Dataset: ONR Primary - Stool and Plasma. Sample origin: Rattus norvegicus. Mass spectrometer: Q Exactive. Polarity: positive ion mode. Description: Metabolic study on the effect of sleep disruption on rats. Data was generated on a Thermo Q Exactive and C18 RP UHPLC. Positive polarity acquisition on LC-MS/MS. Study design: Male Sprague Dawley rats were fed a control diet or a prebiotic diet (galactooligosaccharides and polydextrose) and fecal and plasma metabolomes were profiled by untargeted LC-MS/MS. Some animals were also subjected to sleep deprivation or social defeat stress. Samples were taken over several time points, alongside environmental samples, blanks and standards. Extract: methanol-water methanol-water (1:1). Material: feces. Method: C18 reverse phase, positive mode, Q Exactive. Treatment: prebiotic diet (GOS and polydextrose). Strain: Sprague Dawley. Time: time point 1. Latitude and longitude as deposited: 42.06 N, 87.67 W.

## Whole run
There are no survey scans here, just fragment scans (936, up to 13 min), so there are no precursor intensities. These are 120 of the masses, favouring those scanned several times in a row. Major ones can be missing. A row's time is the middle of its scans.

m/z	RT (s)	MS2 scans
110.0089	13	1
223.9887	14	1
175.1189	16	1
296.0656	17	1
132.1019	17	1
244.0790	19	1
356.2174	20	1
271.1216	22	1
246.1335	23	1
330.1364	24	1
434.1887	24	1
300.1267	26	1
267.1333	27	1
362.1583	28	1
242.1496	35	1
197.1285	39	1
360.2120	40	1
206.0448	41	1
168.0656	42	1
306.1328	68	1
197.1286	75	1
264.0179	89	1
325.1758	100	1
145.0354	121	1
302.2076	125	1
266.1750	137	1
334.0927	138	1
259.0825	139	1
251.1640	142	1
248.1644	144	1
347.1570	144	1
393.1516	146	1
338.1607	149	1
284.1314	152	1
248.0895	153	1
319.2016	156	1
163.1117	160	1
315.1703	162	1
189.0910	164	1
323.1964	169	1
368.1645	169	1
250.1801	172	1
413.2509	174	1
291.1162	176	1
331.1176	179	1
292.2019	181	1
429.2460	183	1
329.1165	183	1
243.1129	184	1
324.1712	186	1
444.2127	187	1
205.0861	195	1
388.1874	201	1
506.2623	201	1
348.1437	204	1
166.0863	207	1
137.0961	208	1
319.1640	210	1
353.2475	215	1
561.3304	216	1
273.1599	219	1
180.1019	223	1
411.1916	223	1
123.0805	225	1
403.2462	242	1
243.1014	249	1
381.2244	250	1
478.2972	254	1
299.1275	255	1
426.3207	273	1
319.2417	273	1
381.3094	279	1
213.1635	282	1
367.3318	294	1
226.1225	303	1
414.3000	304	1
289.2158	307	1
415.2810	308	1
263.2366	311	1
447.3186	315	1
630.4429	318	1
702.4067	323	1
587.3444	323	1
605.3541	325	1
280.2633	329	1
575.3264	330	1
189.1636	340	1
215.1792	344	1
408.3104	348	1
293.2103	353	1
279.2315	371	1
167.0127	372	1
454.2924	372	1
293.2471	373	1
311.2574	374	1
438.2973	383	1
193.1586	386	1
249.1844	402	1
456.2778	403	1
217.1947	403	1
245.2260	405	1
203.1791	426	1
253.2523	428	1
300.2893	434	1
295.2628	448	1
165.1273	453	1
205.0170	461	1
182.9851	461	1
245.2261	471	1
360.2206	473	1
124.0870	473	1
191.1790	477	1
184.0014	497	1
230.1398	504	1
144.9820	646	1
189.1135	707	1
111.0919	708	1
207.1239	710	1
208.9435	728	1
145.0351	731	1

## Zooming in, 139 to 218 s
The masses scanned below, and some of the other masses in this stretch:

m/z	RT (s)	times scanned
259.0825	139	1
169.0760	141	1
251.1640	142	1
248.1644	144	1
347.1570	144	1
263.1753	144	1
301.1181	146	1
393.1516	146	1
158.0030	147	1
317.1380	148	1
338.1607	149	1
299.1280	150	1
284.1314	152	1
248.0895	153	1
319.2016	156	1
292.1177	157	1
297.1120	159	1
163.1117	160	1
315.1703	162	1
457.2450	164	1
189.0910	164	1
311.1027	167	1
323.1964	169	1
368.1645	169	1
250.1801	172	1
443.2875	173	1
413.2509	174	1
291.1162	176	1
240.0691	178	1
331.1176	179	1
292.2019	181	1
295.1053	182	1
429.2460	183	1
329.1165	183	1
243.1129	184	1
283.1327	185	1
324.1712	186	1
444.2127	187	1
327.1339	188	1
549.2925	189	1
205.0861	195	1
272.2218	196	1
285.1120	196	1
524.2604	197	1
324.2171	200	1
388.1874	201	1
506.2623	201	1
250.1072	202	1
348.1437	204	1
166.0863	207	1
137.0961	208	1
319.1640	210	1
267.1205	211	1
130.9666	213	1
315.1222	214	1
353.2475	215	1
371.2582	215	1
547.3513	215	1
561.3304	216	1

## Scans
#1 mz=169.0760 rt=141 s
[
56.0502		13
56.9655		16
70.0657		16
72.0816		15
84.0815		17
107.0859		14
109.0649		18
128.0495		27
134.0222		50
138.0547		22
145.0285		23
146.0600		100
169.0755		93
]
Fragments with one fitting formula: 128.0495 C9H6N+. No confident formula. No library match.

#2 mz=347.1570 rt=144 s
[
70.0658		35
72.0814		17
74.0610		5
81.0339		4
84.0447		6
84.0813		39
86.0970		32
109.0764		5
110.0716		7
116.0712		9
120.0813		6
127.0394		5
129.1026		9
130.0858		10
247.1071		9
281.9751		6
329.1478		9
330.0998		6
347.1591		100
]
The ion is C16H24N2NaO5+. This ion alone may not settle the call. (p = 0.90).
Assigned peaks:
- 70.0658 = C4H8N+
- 72.0814 = C4H10N+
- 74.0610 = C3H8NO+
- 81.0339 = C5H5O+
- 84.0447 = C4H6NO+
- 84.0813 = C5H10N+
- 86.0970 = C5H12N+
- 109.0764 = C6H9N2+
- 116.0712 = C5H10NO2+
- 120.0813 = C8H10N+
- 127.0394 = C6H7O3+
- 129.1026 = C6H13N2O+
- 130.0858 = C6H12NO2+
- 329.1478 = C16H22N2NaO4+ (H2O lost)
- 347.1591 = precursor

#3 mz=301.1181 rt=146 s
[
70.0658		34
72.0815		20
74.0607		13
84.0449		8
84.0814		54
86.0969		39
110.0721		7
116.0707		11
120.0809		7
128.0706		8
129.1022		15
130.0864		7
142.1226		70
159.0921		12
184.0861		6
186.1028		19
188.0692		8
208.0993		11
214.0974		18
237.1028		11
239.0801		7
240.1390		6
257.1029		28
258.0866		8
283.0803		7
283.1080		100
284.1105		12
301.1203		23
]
Tentative composition C16H17N2O4+. (p = 0.58).
Assigned peaks:
- 70.0658 = C4H8N+
- 72.0815 = C4H10N+
- 74.0607 = C3H8NO+
- 84.0449 = C4H6NO+
- 84.0814 = C5H10N+
- 116.0707 = C5H10NO2+
- 120.0809 = C8H10N+
- 128.0706 = C6H10NO2+
- 130.0864 = C6H12NO2+
- 159.0921 = C10H11N2+
- 208.0993 = C14H12N2+•
- 237.1028 = C15H13N2O+ (CH2O2 + H2O lost)
- 283.1080 = C16H15N2O3+ (H2O lost)
- 301.1203 = precursor

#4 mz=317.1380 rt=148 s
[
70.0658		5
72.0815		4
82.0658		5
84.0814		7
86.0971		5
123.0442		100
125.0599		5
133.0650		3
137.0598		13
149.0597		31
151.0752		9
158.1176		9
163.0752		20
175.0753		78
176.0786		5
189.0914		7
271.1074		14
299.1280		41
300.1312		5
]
The ion is C18H21O5+. (p = 1.00).
Assigned peaks:
- 123.0442 = C7H7O2+
- 125.0599 = C7H9O2+
- 137.0598 = C8H9O2+
- 149.0597 = C9H9O2+
- 151.0752 = C9H11O2+
- 163.0752 = C10H11O2+
- 175.0753 = C11H11O2+
- 189.0914 = C12H13O2+
- 299.1280 = C18H19O4+ (H2O lost)

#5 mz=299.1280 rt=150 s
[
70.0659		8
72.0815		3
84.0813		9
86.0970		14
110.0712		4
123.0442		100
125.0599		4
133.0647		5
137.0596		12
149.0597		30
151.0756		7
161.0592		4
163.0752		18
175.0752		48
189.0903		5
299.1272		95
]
Precursor ion composition C18H19O4+; no structure assigned.
Assigned peaks:
- 123.0442 = C7H7O2+
- 125.0599 = C7H9O2+
- 133.0647 = C9H9O+
- 137.0596 = C8H9O2+
- 149.0597 = C9H9O2+
- 151.0756 = C9H11O2+
- 161.0592 = C10H9O2+
- 163.0752 = C10H11O2+
- 175.0752 = C11H11O2+
- 299.1272 = precursor

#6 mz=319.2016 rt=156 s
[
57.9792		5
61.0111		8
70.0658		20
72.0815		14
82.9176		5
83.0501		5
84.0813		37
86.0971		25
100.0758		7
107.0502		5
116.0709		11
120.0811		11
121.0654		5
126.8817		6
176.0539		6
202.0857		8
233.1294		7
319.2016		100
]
Tentative composition C18H27N2O3+. (p = 0.78).
Assigned peaks:
- 70.0658 = C4H8N+
- 72.0815 = C4H10N+
- 83.0501 = C5H7O+
- 84.0813 = C5H10N+
- 86.0971 = C5H12N+
- 100.0758 = C5H10NO+
- 107.0502 = C7H7O+
- 116.0709 = C5H10NO2+
- 120.0811 = C8H10N+
- 121.0654 = C8H9O+
- 202.0857 = C12H12NO2+
- 233.1294 = C13H17N2O2+ (C5H10O lost)
- 319.2016 = precursor

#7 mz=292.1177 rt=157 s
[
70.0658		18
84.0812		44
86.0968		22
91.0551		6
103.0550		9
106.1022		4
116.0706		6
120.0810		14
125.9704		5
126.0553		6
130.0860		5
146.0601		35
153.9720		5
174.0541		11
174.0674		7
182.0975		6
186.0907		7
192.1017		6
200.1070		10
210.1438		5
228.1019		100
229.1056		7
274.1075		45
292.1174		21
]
The ion is C15H18NO5+. (p = 0.99). Class: Carboxylic acids and derivatives.
Candidates for C15H17NO5 [M+H]+, with the chance of each:
- O=C(O)CC=CCC(=O)NC(Cc1ccccc1)C(=O)O (in silico) 0.14
- something else 0.86
Assigned peaks:
- 70.0658 = C4H8N+
- 84.0812 = C5H10N+
- 86.0968 = C5H12N+
- 91.0551 = C7H7+
- 103.0550 = C8H7+
- 116.0706 = C5H10NO2+
- 120.0810 = C8H10N+
- 126.0553 = C6H8NO2+
- 130.0860 = C6H12NO2+
- 146.0601 = C9H8NO+
- 182.0975 = C13H12N+
- 192.1017 = C11H14NO2+
- 200.1070 = C13H14NO+ (C2H4O4 lost)
- 228.1019 = C14H14NO2+ (CH2O2 + H2O lost)
- 274.1075 = C15H16NO4+ (H2O lost)
- 292.1174 = precursor

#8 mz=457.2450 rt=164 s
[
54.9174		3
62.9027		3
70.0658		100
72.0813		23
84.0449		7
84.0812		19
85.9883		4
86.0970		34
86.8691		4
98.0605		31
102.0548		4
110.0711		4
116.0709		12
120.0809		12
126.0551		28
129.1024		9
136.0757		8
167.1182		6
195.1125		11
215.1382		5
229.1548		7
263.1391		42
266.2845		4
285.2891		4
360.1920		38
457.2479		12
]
Ion C24H33N4O5+, likely [M+H]+ of C24H32N4O5; structure open. (p = 0.99). Class: Polypeptides.
Candidates for C24H32N4O5 [M+H]+, with the chance of each:
- O=C(O)C(Cc1ccccc1)NC(=O)C1CCCN1C(=O)C1CCCN1C(=O)C1CCCN1 (in silico) 0.22
- something else 0.78
Assigned peaks:
- 70.0658 = C4H8N+
- 72.0813 = C4H10N+
- 84.0449 = C4H6NO+
- 84.0812 = C5H10N+
- 86.0970 = C5H12N+
- 98.0605 = C5H8NO+
- 102.0548 = C4H8NO2+
- 116.0709 = C5H10NO2+
- 120.0809 = C8H10N+
- 126.0551 = C6H8NO2+
- 129.1024 = C6H13N2O+
- 136.0757 = C8H10NO+
- 167.1182 = C9H15N2O+
- 195.1125 = C10H15N2O2+
- 229.1548 = C11H21N2O3+
- 263.1391 = C14H19N2O3+
- 360.1920 = C19H26N3O4+ (C5H7NO lost)
- 457.2479 = precursor

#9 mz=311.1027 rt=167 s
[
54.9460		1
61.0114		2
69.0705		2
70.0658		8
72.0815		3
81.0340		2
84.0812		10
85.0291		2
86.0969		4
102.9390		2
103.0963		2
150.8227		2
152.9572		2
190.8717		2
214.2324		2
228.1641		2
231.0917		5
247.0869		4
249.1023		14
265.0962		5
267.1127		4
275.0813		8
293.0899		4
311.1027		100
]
C17H15N2O4+ fits the precursor's mass; [M+H]+ of C17H14N2O4. Structure not assigned.
Assigned peaks:
- 69.0705 = C5H9+
- 70.0658 = C4H8N+
- 81.0340 = C5H5O+
- 85.0291 = C4H5O2+
- 231.0917 = C16H11N2+ (CH4O4 lost)
- 247.0869 = C16H11N2O+ (CH2O2 + H2O lost)
- 249.1023 = C16H13N2O+ (CH2O3 lost)
- 267.1127 = C16H15N2O2+ (CO2 lost)
- 275.0813 = C17H11N2O2+ (2 H2O lost)
- 311.1027 = precursor

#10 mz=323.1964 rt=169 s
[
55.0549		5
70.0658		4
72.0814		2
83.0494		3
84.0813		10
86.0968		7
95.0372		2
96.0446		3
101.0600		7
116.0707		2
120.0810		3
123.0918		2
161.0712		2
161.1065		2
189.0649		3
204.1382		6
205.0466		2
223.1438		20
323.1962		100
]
The ion is best explained as C17H27N2O4+.
Assigned peaks:
- 55.0549 = C4H7+
- 70.0658 = C4H8N+
- 72.0814 = C4H10N+
- 83.0494 = C5H7O+
- 84.0813 = C5H10N+
- 86.0968 = C5H12N+
- 96.0446 = C5H6NO+
- 101.0600 = C5H9O2+
- 116.0707 = C5H10NO2+
- 120.0810 = C8H10N+
- 123.0918 = C7H11N2+
- 161.0712 = C9H9N2O+
- 204.1382 = C13H18NO+
- 223.1438 = C12H19N2O2+
- 323.1962 = precursor

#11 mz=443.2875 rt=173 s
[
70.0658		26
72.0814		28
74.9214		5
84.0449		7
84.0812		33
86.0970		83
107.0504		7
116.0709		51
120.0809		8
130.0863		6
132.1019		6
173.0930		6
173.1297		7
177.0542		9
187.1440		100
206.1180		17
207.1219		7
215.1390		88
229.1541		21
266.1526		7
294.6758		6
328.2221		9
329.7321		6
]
Ion C21H39N4O6+, likely [M+H]+ of C21H38N4O6; structure open. (p = 0.96).
Candidates for C21H38N4O6 [M+H]+, with the chance of each:
- CCC(C)C(NC(=O)C(N)C(C)O)C(=O)NC(C(=O)N1CCCC1C(=O)O)C(C)CC (in silico) 0.07
- CCC(C)C(NC(=O)C(N)C(C)O)C(=O)NC(CC(C)C)C(=O)N1CCCC1C(=O)O (in silico) 0.04
- something else 0.89
Assigned peaks:
- 70.0658 = C4H8N+
- 72.0814 = C4H10N+
- 84.0449 = C4H6NO+
- 84.0812 = C5H10N+
- 86.0970 = C5H12N+
- 116.0709 = C5H10NO2+
- 120.0809 = C8H10N+
- 130.0863 = C6H12NO2+
- 132.1019 = C6H14NO2+
- 173.0930 = C7H13N2O3+
- 173.1297 = C8H17N2O2+
- 177.0542 = C10H9O3+
- 187.1440 = C9H19N2O2+
- 206.1180 = C12H16NO2+
- 215.1390 = C10H19N2O3+
- 229.1541 = C11H21N2O3+

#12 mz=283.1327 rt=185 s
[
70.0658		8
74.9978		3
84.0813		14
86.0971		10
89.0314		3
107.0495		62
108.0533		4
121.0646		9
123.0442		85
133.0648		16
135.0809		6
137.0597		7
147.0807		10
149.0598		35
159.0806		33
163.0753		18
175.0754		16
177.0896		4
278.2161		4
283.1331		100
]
The ion is best explained as C18H19O3+.
Assigned peaks:
- 107.0495 = C7H7O+
- 121.0646 = C8H9O+
- 123.0442 = C7H7O2+
- 133.0648 = C9H9O+
- 135.0809 = C9H11O+
- 137.0597 = C8H9O2+
- 147.0807 = C10H11O+
- 149.0598 = C9H9O2+
- 159.0806 = C11H11O+
- 163.0753 = C10H11O2+
- 175.0754 = C11H11O2+
- 283.1331 = precursor

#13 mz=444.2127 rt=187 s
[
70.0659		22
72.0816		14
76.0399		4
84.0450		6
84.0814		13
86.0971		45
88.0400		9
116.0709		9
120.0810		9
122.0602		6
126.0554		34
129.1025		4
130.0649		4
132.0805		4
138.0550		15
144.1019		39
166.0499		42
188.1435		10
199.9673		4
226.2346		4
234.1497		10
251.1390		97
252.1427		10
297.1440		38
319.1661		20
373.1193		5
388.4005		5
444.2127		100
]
Ion C23H30N3O6+, likely [M+H]+ of C23H29N3O6; structure open. (p = 0.92).
Assigned peaks:
- 70.0659 = C4H8N+
- 72.0816 = C4H10N+
- 76.0399 = C2H6NO2+
- 84.0450 = C4H6NO+
- 84.0814 = C5H10N+
- 86.0971 = C5H12N+
- 88.0400 = C3H6NO2+
- 116.0709 = C5H10NO2+
- 120.0810 = C8H10N+
- 122.0602 = C7H8NO+
- 126.0554 = C6H8NO2+
- 129.1025 = C6H13N2O+
- 132.0805 = C9H10N+
- 138.0550 = C7H8NO2+
- 144.1019 = C7H14NO2+
- 166.0499 = C8H8NO3+
- 188.1435 = C13H18N+
- 234.1497 = C14H20NO2+
- 251.1390 = C13H19N2O3+
- 297.1440 = C14H21N2O5+
- 319.1661 = C17H23N2O4+
- 444.2127 = precursor

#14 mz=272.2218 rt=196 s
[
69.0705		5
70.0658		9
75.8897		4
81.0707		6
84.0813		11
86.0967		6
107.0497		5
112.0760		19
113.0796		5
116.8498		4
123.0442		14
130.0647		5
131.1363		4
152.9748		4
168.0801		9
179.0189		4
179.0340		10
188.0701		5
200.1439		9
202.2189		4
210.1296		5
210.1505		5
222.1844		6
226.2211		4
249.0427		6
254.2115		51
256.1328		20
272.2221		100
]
The ion is C15H30NO3+. (p = 0.98).
Assigned peaks:
- 69.0705 = C5H9+
- 70.0658 = C4H8N+
- 81.0707 = C6H9+
- 84.0813 = C5H10N+
- 86.0967 = C5H12N+
- 107.0497 = C7H7O+
- 112.0760 = C6H10NO+
- 123.0442 = C7H7O2+
- 254.2115 = C15H28NO2+ (H2O lost)
- 272.2221 = precursor

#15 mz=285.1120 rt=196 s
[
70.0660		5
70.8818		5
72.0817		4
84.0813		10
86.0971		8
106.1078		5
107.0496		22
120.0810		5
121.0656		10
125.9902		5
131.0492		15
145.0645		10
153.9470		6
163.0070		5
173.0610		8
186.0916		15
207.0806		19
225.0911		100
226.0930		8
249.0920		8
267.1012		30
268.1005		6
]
Ion C17H17O4+, likely [M+H]+ of C17H16O4; structure open. (p = 0.91).
Assigned peaks:
- 107.0496 = C7H7O+
- 121.0656 = C8H9O+
- 131.0492 = C9H7O+
- 145.0645 = C10H9O+
- 173.0610 = C11H9O2+
- 207.0806 = C15H11O+ (C2H6O3 lost)
- 225.0911 = C15H13O2+ (C2H4O2 lost)
- 249.0920 = C17H13O2+ (2 H2O lost)
- 267.1012 = C17H15O3+ (H2O lost)

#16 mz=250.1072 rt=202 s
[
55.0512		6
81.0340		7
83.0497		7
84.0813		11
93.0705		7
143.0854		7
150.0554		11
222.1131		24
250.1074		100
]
The ion is C13H16NO4+. (p = 0.98).
Assigned peaks:
- 81.0340 = C5H5O+
- 83.0497 = C5H7O+
- 84.0813 = C5H10N+
- 93.0705 = C7H9+
- 143.0854 = C11H11+
- 150.0554 = C8H8NO2+
- 222.1131 = C12H16NO3+ (CO lost)
- 250.1074 = precursor

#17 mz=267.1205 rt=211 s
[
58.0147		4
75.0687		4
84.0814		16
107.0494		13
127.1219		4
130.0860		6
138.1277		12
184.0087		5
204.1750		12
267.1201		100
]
Fragments with one fitting formula: 84.0814 C5H10N+. No confident formula. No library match.

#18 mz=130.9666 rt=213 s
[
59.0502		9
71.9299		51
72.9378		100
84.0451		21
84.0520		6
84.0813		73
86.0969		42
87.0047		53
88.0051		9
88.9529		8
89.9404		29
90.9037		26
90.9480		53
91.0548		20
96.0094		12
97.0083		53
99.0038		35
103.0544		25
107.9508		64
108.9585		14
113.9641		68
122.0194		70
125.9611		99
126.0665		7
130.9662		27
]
Likely inorganic or metal-containing ion. (p = 0.80)

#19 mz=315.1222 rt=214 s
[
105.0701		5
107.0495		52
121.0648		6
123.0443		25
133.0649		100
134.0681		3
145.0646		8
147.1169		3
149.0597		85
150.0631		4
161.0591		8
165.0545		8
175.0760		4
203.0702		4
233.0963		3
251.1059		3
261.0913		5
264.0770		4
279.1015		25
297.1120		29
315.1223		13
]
Ion C18H19O5+, likely [M+H]+ of C18H18O5; structure open. (p = 0.97). Class: Furanoid lignans.
Candidates for C18H18O5 [M+H]+, with the chance of each:
- 5-Hydroxyenterolactone, O=C1OCC(Cc2cccc(O)c2)C1Cc1cc(O)cc(O)c1 0.26
- 4'-Hydroxyenterolactone, O=C1OCC(Cc2ccc(O)c(O)c2)C1Cc1cccc(O)c1 0.10
- 4-Hydroxyenterolactone, O=C1OCC(Cc2cccc(O)c2)C1Cc1ccc(O)c(O)c1 0.08
- 6'-Hydroxyenterolactone, O=C1OCC(Cc2cc(O)ccc2O)C1Cc1cccc(O)c1 0.04
- 6-Hydroxyenterolactone, O=C1OCC(Cc2cccc(O)c2)C1Cc1cc(O)ccc1O 0.04
- something else 0.48
Assigned peaks:
- 105.0701 = C8H9+
- 107.0495 = C7H7O+
- 121.0648 = C8H9O+
- 123.0443 = C7H7O2+
- 133.0649 = C9H9O+
- 145.0646 = C10H9O+
- 149.0597 = C9H9O2+
- 161.0591 = C10H9O2+
- 165.0545 = C9H9O3+
- 261.0913 = C18H13O2+ (3 H2O lost)
- 279.1015 = C18H15O3+ (2 H2O lost)
- 297.1120 = C18H17O4+ (H2O lost)
- 315.1223 = precursor

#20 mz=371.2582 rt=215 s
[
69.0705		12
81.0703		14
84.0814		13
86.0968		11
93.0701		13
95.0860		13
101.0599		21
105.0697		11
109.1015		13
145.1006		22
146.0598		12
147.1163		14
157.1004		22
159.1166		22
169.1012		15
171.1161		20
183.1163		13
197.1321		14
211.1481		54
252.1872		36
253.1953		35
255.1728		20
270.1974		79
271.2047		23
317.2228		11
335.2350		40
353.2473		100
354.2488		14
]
Fragments with one fitting formula: 169.1012 C13H13+, 159.1166 C12H15+, 109.1015 C8H13+, 105.0697 C8H9+, 101.0599 C5H9O2+, 95.0860 C7H11+, 93.0701 C7H9+, 86.0968 C5H12N+, 84.0814 C5H10N+, 81.0703 C6H9+, 69.0705 C5H9+. No confident formula. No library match.

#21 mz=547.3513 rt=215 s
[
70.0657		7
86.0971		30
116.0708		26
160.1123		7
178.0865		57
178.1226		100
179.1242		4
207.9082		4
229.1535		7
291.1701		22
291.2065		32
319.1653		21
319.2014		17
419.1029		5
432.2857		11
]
Fragments with one fitting formula: 160.1123 C11H14N+, 116.0708 C5H10NO2+, 86.0971 C5H12N+, 70.0657 C4H8N+. No confident formula. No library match.

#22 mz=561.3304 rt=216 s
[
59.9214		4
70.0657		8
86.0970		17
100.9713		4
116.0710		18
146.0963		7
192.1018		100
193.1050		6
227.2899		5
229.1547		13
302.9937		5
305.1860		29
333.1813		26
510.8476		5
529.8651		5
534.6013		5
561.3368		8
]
Tentative composition C29H45N4O7+. (p = 0.62).
Assigned peaks:
- 70.0657 = C4H8N+
- 86.0970 = C5H12N+
- 116.0710 = C5H10NO2+
- 146.0963 = C10H12N+
- 192.1018 = C11H14NO2+
- 229.1547 = C11H21N2O3+
- 305.1860 = C17H25N2O3+
- 333.1813 = C18H25N2O4+

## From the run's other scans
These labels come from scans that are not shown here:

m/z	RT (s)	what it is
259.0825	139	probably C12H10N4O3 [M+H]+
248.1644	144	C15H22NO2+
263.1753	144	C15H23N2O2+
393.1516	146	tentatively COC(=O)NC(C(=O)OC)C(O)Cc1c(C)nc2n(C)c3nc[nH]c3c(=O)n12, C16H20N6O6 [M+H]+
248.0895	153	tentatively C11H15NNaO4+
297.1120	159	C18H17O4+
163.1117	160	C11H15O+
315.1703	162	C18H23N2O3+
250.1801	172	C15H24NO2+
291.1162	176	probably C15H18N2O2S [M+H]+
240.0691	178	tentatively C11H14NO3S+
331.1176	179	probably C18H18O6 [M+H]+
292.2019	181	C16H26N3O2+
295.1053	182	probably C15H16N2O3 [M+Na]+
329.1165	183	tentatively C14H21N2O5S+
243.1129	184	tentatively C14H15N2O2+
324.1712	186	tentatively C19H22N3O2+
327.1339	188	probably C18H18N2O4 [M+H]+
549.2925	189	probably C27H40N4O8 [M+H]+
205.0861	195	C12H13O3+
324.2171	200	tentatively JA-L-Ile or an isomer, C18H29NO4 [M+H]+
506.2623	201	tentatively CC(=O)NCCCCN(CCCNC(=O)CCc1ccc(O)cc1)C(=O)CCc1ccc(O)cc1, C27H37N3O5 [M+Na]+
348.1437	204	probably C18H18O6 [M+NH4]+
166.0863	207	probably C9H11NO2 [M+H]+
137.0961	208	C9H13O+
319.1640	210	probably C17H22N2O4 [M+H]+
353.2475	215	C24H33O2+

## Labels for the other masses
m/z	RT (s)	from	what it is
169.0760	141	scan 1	not assigned
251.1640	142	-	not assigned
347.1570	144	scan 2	probably C16H24N2NaO5+
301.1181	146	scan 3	tentatively C16H17N2O4+
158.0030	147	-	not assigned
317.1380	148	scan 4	C18H21O5+
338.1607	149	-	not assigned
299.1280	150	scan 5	C18H19O4+
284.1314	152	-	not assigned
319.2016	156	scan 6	tentatively C18H27N2O3+
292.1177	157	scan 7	C15H18NO5+
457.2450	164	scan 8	probably C24H32N4O5 [M+H]+
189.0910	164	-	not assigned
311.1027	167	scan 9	probably C17H14N2O4 [M+H]+
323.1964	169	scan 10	C17H27N2O4+
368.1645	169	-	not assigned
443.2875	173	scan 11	probably C21H38N4O6 [M+H]+
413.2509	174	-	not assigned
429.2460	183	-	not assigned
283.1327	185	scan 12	C18H19O3+
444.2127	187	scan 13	probably C23H29N3O6 [M+H]+
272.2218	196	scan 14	C15H30NO3+
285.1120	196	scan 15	probably C17H16O4 [M+H]+
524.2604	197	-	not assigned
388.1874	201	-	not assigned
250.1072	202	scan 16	C13H16NO4+
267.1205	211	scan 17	not assigned
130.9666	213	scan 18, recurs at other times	probably an inorganic or metal-containing ion (perhaps background, or a peak's tail)
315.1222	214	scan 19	probably C18H18O5 [M+H]+
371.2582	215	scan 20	not assigned
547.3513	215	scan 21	not assigned
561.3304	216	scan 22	tentatively C29H45N4O7+